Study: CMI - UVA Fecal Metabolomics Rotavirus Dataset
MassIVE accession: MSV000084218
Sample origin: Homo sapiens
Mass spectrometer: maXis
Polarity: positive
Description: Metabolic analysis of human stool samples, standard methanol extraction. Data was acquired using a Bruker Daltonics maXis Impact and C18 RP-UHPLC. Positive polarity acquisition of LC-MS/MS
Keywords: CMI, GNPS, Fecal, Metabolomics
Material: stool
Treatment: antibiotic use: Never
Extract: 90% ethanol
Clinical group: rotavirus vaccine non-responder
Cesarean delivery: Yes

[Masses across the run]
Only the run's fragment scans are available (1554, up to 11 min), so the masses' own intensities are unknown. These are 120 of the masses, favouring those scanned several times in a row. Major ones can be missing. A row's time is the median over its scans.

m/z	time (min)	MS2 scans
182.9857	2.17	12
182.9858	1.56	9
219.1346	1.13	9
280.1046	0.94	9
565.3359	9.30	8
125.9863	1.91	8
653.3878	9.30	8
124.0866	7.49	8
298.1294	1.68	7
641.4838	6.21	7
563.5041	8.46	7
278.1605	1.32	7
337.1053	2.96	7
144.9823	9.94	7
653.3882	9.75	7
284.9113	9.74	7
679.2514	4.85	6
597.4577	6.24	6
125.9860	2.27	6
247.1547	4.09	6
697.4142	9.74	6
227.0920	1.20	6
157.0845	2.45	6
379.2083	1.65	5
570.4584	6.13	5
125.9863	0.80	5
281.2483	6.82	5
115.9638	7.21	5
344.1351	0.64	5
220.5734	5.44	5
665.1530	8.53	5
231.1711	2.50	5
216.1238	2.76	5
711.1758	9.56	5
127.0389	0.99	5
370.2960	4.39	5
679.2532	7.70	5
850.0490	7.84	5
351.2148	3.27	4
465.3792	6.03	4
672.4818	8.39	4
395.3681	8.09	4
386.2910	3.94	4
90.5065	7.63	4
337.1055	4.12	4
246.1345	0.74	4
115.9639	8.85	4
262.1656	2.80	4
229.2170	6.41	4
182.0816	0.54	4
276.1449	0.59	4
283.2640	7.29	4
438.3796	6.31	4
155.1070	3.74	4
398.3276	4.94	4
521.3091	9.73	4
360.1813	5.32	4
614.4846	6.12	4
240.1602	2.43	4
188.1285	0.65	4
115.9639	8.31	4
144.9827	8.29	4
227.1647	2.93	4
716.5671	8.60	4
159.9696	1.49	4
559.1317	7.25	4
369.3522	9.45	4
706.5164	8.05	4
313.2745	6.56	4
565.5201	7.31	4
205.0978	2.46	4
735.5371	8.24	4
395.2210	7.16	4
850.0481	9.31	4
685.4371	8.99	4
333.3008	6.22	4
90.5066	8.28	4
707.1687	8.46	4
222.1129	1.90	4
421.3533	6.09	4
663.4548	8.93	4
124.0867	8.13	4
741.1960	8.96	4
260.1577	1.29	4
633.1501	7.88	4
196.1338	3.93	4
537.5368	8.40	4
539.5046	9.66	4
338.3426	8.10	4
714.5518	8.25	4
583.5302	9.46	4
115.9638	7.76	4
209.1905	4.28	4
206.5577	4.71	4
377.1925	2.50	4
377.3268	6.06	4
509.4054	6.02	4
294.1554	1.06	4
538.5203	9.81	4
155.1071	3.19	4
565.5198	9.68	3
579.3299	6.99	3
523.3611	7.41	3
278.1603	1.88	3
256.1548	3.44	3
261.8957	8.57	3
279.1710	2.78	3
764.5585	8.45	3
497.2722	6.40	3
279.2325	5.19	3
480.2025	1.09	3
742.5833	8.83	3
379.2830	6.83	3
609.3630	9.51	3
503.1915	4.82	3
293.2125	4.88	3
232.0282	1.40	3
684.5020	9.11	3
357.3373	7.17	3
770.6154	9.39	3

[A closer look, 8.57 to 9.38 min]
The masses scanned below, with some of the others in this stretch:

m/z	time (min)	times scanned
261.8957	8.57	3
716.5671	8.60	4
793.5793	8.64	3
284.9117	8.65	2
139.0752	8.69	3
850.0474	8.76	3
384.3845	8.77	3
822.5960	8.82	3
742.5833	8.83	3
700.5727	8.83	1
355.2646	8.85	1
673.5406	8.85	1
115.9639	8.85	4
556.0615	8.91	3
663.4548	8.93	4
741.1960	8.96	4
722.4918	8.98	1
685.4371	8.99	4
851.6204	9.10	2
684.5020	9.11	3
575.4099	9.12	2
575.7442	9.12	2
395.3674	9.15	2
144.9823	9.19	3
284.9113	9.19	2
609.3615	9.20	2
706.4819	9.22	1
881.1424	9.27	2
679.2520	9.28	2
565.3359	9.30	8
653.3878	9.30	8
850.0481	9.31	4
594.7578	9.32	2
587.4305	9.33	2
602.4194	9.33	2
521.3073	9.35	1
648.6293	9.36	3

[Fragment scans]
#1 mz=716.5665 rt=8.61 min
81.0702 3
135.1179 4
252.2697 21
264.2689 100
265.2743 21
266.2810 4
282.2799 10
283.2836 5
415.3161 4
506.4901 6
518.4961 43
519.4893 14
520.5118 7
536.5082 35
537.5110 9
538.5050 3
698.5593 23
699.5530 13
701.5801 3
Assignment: Ion C40H78NO9+, likely [M+H]+ of C40H77NO9; structure open. Class: Sphingolipids.
Annotated peaks:
698.5593: C40H76NO8+ (loss of H2O)
282.2799: C18H36NO+
264.2689: C18H34N+
252.2697: C17H34N+
135.1179: C10H15+

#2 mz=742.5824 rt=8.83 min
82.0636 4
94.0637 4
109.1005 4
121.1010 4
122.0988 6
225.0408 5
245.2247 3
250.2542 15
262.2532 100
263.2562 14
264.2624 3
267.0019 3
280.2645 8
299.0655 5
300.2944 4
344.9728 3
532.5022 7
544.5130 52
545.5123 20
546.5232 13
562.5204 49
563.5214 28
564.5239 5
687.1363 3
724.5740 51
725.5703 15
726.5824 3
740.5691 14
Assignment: Ion C42H80NO9+, likely [M+H]+ of C42H79NO9; structure open. Class: Sphingolipids.
Annotated peaks:
724.5740: C42H78NO8+ (loss of H2O)
562.5204: C36H68NO3+
546.5232: C36H68NO2+
280.2645: C18H34NO+
262.2532: C18H32N+
109.1005: C8H13+

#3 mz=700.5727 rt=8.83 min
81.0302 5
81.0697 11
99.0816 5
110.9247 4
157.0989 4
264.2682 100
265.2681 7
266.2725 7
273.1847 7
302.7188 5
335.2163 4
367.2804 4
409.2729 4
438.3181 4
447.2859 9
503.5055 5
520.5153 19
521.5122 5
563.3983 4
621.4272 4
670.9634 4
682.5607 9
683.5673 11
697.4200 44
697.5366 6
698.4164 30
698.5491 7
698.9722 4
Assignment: Level 3: HexCer 18:1;O2/16:0 | C40H77NO8 | [M+H]+. Double-bond positions are not determined.
Annotated peaks:
682.5607: C40H76NO7+ (loss of H2O)
273.1847: C18H25O2+
264.2682: C18H34N+
81.0697: C6H9+

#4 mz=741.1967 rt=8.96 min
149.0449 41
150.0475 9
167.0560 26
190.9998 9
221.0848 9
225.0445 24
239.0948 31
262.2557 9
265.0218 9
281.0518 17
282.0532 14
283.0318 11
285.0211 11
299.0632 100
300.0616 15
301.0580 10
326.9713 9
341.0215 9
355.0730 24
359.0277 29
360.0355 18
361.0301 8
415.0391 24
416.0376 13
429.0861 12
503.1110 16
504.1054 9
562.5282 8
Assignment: By mass alone: 149.0449 C5H9O5+.

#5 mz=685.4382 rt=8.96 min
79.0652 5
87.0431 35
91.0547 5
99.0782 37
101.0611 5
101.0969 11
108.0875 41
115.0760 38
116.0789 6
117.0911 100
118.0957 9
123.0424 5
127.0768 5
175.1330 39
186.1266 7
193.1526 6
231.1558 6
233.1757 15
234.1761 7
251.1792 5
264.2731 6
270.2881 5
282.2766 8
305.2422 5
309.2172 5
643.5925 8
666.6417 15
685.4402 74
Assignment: Best ion formula, uncertain: C42H63NaO4P+. This ion alone may not settle the call.

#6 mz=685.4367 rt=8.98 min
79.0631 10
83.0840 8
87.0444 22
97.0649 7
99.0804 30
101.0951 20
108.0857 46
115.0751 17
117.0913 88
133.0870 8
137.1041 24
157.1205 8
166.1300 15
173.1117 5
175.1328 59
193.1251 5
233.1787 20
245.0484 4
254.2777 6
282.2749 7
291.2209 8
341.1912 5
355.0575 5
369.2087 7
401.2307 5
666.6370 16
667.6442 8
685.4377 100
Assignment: The ion is C42H63NaO4P+. This ion alone may not settle the call.

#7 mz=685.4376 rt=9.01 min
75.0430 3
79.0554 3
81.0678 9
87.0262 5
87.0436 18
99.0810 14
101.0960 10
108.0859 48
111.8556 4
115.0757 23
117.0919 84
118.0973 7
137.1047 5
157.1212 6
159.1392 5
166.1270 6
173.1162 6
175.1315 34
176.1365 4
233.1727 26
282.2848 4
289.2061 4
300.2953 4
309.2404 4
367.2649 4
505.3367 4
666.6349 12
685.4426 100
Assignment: By mass alone: 115.0757 C6H11O2+, 101.0960 C6H13O+, 99.0810 C6H11O+, 87.0436 C4H7O2+.

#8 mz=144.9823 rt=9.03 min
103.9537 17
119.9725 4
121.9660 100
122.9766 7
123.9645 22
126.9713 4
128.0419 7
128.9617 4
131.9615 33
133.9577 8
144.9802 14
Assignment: Reads as inorganic or metal-containing ion.

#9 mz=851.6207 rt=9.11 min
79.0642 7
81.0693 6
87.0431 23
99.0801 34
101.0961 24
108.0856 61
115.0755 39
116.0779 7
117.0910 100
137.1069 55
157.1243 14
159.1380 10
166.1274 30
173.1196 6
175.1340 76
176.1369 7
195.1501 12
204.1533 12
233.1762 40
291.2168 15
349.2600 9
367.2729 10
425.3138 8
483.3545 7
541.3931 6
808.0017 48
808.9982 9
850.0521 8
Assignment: By mass alone: 159.1380 C9H19O2+, 137.1069 C8H13N2+, 117.0910 C6H13O2+, 115.0755 C6H11O2+, 101.0961 C6H13O+, 99.0801 C6H11O+.

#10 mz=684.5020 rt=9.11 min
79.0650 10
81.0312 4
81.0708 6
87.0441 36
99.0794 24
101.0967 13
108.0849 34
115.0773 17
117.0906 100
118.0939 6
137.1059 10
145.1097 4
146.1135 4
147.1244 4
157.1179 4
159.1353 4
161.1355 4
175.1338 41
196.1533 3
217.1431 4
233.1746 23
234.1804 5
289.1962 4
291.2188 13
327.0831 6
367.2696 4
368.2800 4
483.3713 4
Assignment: By mass alone: 117.0906 C6H13O2+, 101.0967 C6H13O+, 87.0441 C4H7O2+.

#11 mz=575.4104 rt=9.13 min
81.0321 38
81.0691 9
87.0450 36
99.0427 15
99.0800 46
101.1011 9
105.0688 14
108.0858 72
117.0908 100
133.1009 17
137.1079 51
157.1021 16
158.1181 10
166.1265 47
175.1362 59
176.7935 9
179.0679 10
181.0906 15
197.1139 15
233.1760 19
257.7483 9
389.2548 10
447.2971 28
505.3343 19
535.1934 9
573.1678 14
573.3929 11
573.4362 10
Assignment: By mass alone: 158.1181 C8H16NO2+, 137.1079 C8H13N2+, 133.1009 C10H13+, 117.0908 C6H13O2+.

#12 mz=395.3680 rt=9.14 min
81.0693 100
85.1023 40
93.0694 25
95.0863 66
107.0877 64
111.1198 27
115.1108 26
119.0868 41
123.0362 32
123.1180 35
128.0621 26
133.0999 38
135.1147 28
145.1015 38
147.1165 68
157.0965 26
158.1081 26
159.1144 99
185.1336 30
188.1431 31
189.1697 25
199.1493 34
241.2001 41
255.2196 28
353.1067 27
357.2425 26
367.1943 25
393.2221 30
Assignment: By mass alone: 147.1165 C11H15+, 145.1015 C11H13+.

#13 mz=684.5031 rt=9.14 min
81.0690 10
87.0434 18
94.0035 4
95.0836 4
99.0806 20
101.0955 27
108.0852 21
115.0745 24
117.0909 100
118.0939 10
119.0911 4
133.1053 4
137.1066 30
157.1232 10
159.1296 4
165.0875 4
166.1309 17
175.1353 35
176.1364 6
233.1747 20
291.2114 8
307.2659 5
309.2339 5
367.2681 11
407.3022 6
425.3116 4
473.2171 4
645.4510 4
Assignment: By mass alone: 117.0909 C6H13O2+, 99.0806 C6H11O+.

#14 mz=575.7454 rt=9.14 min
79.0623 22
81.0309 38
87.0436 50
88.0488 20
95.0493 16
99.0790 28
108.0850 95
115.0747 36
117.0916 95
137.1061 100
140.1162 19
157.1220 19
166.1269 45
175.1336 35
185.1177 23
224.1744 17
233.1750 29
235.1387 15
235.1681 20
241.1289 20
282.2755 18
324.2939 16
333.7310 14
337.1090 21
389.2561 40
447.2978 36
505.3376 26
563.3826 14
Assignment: By mass alone: 157.1220 C9H17O2+, 117.0916 C6H13O2+, 95.0493 C6H7O+, 87.0436 C4H7O2+.

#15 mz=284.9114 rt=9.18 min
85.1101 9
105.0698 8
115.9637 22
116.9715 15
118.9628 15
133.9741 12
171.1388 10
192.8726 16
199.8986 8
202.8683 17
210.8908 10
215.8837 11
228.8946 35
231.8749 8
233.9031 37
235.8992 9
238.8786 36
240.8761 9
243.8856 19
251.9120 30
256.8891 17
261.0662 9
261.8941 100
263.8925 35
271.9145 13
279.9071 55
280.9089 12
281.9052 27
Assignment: Reads as inorganic or metal-containing ion.

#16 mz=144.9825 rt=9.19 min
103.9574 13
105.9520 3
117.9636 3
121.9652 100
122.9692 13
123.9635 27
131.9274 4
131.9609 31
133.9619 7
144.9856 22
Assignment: Reads as inorganic or metal-containing ion.

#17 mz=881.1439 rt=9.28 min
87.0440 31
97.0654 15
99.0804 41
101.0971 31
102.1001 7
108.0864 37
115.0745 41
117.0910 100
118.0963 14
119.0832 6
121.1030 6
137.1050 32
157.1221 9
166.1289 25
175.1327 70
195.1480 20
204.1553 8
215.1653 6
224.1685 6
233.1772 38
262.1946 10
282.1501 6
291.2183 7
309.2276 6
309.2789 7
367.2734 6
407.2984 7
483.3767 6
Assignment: By mass alone: 157.1221 C9H17O2+, 117.0910 C6H13O2+, 99.0804 C6H11O+, 97.0654 C6H9O+, 87.0440 C4H7O2+.

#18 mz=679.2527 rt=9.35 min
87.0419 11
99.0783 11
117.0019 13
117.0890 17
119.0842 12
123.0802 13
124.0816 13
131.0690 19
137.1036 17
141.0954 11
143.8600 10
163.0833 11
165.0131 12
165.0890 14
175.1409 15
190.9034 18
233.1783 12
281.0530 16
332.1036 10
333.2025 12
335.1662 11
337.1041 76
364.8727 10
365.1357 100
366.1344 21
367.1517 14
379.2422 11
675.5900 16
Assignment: Best ion formula, uncertain: C36H35N6O8+.
Annotated peaks:
379.2422: C29H31+
367.1517: C18H19N6O3+
335.1662: C25H21N+•
332.1036: C19H14N3O3+
281.0530: C12H11NO7+•
233.1783: C15H23NO+•
165.0890: C6H9N6+
163.0833: C4H11N4O3+
123.0802: C8H11O+

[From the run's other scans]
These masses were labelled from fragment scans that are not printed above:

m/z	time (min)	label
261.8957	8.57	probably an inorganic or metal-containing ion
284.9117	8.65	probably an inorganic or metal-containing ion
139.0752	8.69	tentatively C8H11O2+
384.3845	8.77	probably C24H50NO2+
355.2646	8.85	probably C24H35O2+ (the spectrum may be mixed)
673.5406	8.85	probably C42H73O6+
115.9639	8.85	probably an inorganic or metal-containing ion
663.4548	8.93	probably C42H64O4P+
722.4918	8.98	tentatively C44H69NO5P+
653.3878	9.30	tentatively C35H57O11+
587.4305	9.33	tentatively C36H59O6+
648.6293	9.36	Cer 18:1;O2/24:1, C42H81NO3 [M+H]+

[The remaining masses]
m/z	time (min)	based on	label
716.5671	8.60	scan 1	probably C40H77NO9 [M+H]+
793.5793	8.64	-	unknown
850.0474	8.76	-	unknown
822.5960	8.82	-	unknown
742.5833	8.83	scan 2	probably C42H79NO9 [M+H]+
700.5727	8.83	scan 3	HexCer 18:1;O2/16:0, C40H77NO8 [M+H]+
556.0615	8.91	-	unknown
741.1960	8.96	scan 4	unknown
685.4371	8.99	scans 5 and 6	tentatively C42H63NaO4P+
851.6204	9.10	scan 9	unknown
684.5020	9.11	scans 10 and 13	unknown
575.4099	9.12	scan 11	unknown
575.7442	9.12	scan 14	unknown
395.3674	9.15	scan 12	unknown
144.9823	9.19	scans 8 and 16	probably an inorganic or metal-containing ion
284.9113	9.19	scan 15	probably an inorganic or metal-containing ion
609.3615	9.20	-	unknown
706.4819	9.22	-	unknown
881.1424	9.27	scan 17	unknown
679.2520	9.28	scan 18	tentatively C36H35N6O8+
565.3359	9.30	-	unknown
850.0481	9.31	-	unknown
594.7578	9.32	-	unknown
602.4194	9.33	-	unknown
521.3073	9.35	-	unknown